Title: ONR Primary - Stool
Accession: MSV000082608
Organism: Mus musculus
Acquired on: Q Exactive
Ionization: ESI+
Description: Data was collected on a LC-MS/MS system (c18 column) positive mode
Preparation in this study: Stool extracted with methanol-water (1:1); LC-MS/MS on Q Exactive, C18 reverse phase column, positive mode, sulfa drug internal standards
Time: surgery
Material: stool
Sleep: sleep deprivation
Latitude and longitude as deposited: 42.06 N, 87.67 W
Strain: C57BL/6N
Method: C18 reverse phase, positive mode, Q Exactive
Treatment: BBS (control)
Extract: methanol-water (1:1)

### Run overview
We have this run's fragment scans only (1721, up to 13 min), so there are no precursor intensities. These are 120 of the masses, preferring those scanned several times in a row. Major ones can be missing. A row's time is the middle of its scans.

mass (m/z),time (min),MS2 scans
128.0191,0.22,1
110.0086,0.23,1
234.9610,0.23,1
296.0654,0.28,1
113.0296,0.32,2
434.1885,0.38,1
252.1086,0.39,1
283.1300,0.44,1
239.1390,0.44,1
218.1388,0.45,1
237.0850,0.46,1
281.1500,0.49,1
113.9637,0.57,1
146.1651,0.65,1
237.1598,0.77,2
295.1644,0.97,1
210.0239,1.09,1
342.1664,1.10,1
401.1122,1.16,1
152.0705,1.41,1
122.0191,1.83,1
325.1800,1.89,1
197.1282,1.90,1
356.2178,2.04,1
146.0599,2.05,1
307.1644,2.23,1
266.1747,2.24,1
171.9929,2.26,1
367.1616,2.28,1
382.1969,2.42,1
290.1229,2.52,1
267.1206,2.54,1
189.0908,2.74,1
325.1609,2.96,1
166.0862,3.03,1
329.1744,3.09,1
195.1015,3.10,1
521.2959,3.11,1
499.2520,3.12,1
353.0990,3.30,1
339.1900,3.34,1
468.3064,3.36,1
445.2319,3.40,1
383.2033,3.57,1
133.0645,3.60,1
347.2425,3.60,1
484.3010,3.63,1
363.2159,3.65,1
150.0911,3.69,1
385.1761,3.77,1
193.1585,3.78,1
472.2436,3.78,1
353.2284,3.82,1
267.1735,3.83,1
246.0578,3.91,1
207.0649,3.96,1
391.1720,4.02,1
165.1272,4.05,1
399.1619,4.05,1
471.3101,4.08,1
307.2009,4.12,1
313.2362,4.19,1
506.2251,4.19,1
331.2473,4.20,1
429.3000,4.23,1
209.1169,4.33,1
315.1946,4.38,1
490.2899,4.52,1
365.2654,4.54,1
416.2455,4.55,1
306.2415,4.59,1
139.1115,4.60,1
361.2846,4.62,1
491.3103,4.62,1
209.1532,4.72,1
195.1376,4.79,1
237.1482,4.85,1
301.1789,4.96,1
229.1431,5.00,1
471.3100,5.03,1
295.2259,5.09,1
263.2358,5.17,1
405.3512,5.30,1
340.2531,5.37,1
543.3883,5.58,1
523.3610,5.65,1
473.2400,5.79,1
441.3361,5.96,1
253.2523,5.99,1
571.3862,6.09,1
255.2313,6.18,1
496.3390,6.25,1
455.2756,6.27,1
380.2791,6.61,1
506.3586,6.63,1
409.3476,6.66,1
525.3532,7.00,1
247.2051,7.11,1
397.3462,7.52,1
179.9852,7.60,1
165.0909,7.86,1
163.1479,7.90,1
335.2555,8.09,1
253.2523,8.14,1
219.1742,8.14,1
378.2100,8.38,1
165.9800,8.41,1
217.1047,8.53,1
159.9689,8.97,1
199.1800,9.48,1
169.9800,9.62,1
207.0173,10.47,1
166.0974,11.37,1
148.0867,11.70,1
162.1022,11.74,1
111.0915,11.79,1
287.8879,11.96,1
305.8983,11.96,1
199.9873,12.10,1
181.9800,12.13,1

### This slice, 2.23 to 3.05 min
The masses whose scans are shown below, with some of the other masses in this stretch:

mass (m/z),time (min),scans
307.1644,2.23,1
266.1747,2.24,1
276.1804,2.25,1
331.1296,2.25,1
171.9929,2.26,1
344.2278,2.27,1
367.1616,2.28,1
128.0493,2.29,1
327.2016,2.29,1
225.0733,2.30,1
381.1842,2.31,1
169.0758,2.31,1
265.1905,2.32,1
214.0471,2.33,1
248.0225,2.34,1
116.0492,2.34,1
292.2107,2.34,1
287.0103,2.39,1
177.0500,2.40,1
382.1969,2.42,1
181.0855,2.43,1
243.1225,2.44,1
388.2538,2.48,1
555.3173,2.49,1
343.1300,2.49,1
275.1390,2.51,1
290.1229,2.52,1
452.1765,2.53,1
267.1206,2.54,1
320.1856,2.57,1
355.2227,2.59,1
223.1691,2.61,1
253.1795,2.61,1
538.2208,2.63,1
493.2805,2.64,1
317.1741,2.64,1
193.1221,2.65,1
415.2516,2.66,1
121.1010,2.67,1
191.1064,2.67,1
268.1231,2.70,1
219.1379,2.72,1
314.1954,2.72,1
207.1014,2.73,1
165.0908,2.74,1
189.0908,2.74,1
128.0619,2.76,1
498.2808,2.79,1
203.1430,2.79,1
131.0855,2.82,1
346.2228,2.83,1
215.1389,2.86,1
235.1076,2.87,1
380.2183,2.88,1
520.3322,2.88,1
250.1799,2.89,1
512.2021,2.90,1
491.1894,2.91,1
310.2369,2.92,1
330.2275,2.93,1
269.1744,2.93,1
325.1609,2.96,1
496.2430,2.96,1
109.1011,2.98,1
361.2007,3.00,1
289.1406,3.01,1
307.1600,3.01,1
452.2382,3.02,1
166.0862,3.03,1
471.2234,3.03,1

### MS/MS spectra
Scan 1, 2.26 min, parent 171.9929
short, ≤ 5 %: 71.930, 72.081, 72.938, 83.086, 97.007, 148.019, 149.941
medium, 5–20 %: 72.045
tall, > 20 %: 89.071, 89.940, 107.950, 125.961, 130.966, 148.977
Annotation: Reads as inorganic or metal-containing ion.

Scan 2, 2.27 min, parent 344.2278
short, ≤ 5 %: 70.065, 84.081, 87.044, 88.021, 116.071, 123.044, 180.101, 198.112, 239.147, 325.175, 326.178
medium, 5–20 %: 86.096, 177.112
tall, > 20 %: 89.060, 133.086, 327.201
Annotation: C14H30O8, seen as [M+NH4]+; assigned to heptaethylene glycol, OCCOCCOCCOCCOCCOCCOCCO. Class: Organooxygen compounds.
Structure candidates for C14H30O8 [M+NH4]+, most likely first: heptaethylene glycol, OCCOCCOCCOCCOCCOCCOCCO 0.94; not listed 0.06

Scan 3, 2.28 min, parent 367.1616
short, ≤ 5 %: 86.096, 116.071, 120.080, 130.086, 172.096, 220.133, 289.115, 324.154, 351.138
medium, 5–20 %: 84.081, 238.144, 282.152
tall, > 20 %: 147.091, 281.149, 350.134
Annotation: Best ion formula, uncertain: C16H23N4O6+. A better scan would help confirm this.

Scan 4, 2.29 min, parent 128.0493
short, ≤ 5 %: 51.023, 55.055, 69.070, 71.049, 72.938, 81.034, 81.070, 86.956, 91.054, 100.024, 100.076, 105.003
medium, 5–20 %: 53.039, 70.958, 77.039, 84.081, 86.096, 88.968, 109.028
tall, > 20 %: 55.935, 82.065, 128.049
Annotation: The ion is C9H6N+. This ion alone may not settle the call.

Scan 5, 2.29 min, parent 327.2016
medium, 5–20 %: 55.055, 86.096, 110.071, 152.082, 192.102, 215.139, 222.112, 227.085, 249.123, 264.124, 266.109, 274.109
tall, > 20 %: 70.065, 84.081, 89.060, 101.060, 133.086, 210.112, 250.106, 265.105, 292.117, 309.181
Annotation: Comes out with scan 2, and together they fit one molecule, C14H30O8, as [M+NH4]+ there and [M+H]+ here. From this scan alone: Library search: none. Formula candidates: C15H27N4O4+ 0.10. Low-mass fragments fit 133.086 C6H13O3+, 101.060 C5H9O2+, 89.060 C4H9O2+, 84.081 C5H10N+, 70.065 C4H8N+. Commonly read as 133.086 (polyethylene glycol unit), 89.060 (polyethylene glycol unit), 84.081 (lysine or pipecolate immonium), though other structures fit.

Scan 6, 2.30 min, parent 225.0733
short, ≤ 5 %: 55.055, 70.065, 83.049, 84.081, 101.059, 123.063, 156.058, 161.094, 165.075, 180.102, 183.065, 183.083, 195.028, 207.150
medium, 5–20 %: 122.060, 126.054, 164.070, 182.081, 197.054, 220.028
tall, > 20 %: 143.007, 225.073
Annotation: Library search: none. No confident formula. Low-mass fragments fit 101.059 C5H9O2+, 83.049 C5H7O+, 70.065 C4H8N+, 55.055 C4H7+.

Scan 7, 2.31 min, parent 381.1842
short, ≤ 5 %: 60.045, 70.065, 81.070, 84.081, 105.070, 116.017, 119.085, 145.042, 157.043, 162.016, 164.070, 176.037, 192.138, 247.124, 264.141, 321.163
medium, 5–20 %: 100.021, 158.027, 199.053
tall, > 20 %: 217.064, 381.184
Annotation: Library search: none. Formula candidates: C19H29N2O4S+ 0.25. Low-mass fragments fit 105.070 C8H9+, 84.081 C5H10N+, 70.065 C4H8N+. Commonly read as 84.081 (lysine or pipecolate immonium), though other structures fit.

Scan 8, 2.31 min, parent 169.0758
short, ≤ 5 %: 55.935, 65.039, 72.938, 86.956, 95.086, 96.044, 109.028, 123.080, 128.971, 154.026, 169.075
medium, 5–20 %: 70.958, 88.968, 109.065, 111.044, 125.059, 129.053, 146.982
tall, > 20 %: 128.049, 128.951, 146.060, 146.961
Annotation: Likely calcium adduct ion: CaC5H13N4+. A better scan would help confirm this.

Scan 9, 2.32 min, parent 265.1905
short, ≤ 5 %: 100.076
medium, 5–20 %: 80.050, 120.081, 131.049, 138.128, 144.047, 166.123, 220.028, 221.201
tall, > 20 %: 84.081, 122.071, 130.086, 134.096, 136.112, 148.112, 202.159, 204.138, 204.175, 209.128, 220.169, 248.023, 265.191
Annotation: Best ion formula, uncertain: C15H25N2O2+. Class: Carboxylic acids and derivatives.

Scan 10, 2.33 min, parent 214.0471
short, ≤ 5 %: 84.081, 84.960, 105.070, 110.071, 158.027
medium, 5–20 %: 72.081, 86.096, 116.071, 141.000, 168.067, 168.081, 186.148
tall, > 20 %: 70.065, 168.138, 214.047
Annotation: Best ion formula, uncertain: C10H9NNaO3+. This ion alone may not settle the call.

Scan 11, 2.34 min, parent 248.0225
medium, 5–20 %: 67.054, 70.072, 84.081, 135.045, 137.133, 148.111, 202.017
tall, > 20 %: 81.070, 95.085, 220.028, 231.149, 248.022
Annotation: Likely calcium adduct ion: CaC10H10NO4+. A better scan would help confirm this.

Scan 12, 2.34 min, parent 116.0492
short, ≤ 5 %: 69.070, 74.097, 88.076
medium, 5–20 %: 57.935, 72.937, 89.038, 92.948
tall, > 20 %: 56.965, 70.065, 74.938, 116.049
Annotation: Best ion formula, uncertain: C8H6N+. Possibly formed in the source. Some main peaks are unassigned, so the spectrum may be mixed.

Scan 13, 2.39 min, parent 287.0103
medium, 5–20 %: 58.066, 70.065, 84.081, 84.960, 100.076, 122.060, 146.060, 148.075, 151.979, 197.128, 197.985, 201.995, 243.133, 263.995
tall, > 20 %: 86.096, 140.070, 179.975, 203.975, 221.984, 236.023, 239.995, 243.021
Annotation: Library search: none. No confident formula. Precursor loses CO2 to 243.021. Low-mass fragments fit 86.096 C5H12N+, 84.081 C5H10N+, 70.065 C4H8N+, 58.066 C3H8N+. Commonly read as 86.096 (leucine or isoleucine immonium), 84.081 (lysine or pipecolate immonium), 70.065 (proline immonium), though other structures fit.

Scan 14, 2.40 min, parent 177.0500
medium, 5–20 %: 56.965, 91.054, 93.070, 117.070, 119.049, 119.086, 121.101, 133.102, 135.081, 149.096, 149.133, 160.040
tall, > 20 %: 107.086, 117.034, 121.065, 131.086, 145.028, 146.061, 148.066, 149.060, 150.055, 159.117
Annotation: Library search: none. No confident formula. Low-mass fragments fit 117.070 C9H9+, 91.054 C7H7+.

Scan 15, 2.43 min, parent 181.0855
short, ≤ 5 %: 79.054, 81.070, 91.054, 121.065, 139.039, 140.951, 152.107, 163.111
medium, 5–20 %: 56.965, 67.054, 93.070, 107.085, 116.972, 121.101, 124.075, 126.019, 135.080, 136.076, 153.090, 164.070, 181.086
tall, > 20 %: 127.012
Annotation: The ion is C10H13O3+. Some main peaks are unassigned, so the spectrum may be mixed.

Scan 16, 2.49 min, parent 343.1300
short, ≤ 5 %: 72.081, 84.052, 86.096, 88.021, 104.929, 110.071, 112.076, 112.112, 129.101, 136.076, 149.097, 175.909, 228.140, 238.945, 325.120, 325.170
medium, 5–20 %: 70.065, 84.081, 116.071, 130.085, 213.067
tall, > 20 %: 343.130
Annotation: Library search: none. No confident formula. Precursor loses H2O to 325.120. Low-mass fragments fit 136.076 C8H10NO+, 116.071 C5H10NO2+, 84.081 C5H10N+, 72.081 C4H10N+, 70.065 C4H8N+. Commonly read as 136.076 (tyrosine immonium), 84.081 (lysine or pipecolate immonium), 70.065 (proline immonium), though other structures fit.

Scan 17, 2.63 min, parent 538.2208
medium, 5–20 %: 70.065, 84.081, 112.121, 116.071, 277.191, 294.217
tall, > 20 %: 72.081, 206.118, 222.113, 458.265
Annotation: C25H36N3O8S+; most likely C25H35N3O8S as [M+H]+. No structure assigned.

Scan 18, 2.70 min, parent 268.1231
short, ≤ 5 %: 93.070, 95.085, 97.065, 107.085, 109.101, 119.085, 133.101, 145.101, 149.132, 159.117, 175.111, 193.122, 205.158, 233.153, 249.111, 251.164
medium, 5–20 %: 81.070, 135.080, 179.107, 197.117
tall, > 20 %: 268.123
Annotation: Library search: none. No confident formula. Low-mass fragments fit 81.070 C6H9+.

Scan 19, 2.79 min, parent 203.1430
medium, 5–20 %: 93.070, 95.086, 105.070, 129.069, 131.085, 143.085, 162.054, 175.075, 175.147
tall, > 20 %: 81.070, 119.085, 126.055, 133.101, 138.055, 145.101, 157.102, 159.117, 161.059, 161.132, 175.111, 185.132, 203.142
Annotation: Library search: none. No confident formula. Precursor loses H2O to 185.132, C2H4 to 175.111, C2H2O to 161.132, C2H6O to 157.102. Low-mass fragments fit 161.132 C12H17+, 159.117 C12H15+, 133.101 C10H13+, 119.085 C9H11+, 81.070 C6H9+.

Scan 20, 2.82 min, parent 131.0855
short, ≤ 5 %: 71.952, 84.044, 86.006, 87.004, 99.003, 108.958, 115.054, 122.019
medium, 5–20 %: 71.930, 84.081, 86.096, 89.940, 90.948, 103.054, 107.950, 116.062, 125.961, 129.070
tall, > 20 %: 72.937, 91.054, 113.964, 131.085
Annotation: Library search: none. No confident formula. Precursor loses C2H4 to 103.054. Low-mass fragments fit 129.070 C10H9+, 115.054 C9H7+, 103.054 C8H7+, 91.054 C7H7+. Commonly read as 91.054 (benzyl or tropylium), though other structures fit.

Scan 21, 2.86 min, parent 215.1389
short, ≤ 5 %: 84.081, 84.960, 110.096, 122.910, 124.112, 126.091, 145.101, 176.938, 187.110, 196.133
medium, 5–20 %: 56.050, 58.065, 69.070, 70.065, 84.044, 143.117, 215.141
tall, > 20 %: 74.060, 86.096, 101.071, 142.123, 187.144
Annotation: C10H19N2O3+; most likely C10H18N2O3 as [M+H]+. No structure assigned.
Structure candidates, most likely first: Thr-Ile, CCC(C)C(NC(=O)C(N)C(C)O)C(=O)O as [M+H-H2O]+ 0.13; CC(C)CC1NC(=O)C(C(C)O)NC1=O as [M+H]+ 0.09; 3-butan-2-yl-6-(1-hydroxyethyl)piperazine-2,5-dione, CCC(C)C1NC(=O)C(C(C)O)NC1=O as [M+H]+ (in silico) 0.07; not listed 0.71

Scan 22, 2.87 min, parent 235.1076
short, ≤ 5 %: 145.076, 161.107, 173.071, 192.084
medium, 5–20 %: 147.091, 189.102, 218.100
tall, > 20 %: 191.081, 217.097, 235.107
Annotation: Tentatively 4-(2-hydroxyethyl)-6,7-dimethyl-1H-quinoxaline-2,3-dione, Cc1cc2[nH]c(=O)c(=O)n(CCO)c2cc1C (C12H14N2O3, [M+H]+).
Structure candidates for C12H14N2O3 [M+H]+, most likely first: 4-(2-hydroxyethyl)-6,7-dimethyl-1H-quinoxaline-2,3-dione, Cc1cc2[nH]c(=O)c(=O)n(CCO)c2cc1C 0.56; not listed 0.44

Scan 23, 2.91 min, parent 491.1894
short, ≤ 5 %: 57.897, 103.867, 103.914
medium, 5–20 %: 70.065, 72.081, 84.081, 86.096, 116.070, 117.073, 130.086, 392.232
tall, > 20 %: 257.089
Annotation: Elutes with scan 22, and the two masses fit one molecule, C12H14N2O3, as [M+H]+ there and [2M+Na]+ here. That would make the ion C24H28N4NaO6+.

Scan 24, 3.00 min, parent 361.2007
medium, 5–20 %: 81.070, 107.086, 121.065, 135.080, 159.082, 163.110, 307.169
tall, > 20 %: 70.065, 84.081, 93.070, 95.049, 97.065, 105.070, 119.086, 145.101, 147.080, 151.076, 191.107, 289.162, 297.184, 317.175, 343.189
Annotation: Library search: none. No confident formula. Precursor loses H2O to 343.189, 3 H2O to 307.169, CH2O2 + H2O to 297.184. Low-mass fragments fit 151.076 C9H11O2+, 145.101 C11H13+, 93.070 C7H9+, 84.081 C5H10N+, 70.065 C4H8N+. Commonly read as 84.081 (lysine or pipecolate immonium), 70.065 (proline immonium), though other structures fit.

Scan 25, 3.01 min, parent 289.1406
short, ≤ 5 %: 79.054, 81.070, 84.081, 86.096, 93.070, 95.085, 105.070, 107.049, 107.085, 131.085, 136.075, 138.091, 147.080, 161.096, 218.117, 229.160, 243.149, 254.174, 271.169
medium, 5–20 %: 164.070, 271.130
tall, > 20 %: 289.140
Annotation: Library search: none. No confident formula. Precursor loses H2O to 271.130. Low-mass fragments fit 138.091 C8H12NO+, 131.085 C10H11+, 86.096 C5H12N+, 84.081 C5H10N+, 81.070 C6H9+. Commonly read as 86.096 (leucine or isoleucine immonium), 84.081 (lysine or pipecolate immonium), though other structures fit.

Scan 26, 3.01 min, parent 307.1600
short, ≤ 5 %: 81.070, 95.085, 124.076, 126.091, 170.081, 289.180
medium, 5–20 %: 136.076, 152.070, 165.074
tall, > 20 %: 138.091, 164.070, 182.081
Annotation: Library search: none. Formula candidates: C11H23N4O6+ 0.11. Low-mass fragments fit 138.091 C8H12NO+, 136.076 C8H10NO+.

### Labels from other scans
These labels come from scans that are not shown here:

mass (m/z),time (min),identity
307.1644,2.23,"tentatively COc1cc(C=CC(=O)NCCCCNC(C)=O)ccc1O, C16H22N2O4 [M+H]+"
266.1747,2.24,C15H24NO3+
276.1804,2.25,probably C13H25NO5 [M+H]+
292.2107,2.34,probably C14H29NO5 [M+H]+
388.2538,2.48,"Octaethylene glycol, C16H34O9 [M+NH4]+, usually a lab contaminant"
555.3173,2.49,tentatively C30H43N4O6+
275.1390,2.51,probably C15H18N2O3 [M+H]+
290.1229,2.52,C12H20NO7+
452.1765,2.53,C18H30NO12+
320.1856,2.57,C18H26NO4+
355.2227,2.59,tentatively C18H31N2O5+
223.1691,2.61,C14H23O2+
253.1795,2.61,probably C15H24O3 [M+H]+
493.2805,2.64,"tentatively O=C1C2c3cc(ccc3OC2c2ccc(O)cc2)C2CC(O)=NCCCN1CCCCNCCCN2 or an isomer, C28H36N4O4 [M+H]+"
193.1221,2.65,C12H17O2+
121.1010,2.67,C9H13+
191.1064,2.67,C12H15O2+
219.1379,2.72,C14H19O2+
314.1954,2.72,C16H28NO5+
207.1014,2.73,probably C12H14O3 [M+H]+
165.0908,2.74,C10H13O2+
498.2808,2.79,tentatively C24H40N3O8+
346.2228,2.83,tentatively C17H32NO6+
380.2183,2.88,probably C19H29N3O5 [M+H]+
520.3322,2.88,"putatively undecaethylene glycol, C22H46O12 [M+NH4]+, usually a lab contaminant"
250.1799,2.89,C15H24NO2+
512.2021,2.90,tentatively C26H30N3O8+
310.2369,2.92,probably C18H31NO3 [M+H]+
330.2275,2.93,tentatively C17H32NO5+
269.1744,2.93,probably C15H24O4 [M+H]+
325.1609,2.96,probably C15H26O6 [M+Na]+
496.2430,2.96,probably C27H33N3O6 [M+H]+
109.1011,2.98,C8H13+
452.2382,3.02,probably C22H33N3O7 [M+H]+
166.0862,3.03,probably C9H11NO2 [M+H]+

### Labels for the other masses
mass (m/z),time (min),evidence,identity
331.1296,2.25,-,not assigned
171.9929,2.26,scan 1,probably an inorganic or metal-containing ion
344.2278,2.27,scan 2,"heptaethylene glycol, C14H30O8 [M+NH4]+, usually a lab contaminant"
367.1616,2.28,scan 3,tentatively C16H23N4O6+
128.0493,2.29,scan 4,probably C9H6N+
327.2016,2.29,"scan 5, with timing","probably [M+H]+ of the molecule that gives 344.2278 (heptaethylene glycol), usually a lab contaminant"
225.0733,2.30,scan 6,not assigned
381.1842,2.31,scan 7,not assigned
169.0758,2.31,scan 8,probably a calcium adduct ion
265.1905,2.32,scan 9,tentatively C15H25N2O2+
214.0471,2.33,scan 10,tentatively C10H9NNaO3+
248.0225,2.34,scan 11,probably a calcium adduct ion
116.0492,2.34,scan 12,tentatively C8H6N+ (the spectrum may be mixed)
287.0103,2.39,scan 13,not assigned
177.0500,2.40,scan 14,not assigned
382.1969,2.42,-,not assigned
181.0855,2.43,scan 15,probably C10H13O3+ (the spectrum may be mixed)
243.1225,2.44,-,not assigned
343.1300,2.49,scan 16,not assigned
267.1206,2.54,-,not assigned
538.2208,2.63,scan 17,probably C25H35N3O8S [M+H]+
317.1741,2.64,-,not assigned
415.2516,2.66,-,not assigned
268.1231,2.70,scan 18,not assigned
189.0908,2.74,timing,probably [M+H-H2O]+ of the molecule that gives 207.1014 (C12H14O3)
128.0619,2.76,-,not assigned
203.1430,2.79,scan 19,not assigned
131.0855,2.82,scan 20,not assigned
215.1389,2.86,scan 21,probably C10H18N2O3 [M+H]+
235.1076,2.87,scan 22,"tentatively 4-(2-hydroxyethyl)-6,7-dimethyl-1H-quinoxaline-2,3-dione, C12H14N2O3 [M+H]+"
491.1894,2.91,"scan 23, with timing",probably [2M+Na]+ of the molecule that gives 235.1076 (C12H14N2O3)
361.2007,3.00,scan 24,not assigned
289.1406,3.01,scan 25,not assigned
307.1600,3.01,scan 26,not assigned
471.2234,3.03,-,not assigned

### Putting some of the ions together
- At 2.27 min, 2 masses probably come from one molecule, heptaethylene glycol (C14H30O8), usually a lab contaminant: 344.2278 [M+NH4]+ and 327.2016 [M+H]+.
- At 2.73 min, 2 masses probably come from one molecule, C12H14O3: 207.1014 [M+H]+ and 189.0908 [M+H-H2O]+.
- At 2.87 min, 2 masses probably come from one molecule, tentatively 4-(2-hydroxyethyl)-6,7-dimethyl-1H-quinoxaline-2,3-dione (C12H14N2O3): 235.1076 [M+H]+ and 491.1894 [2M+Na]+.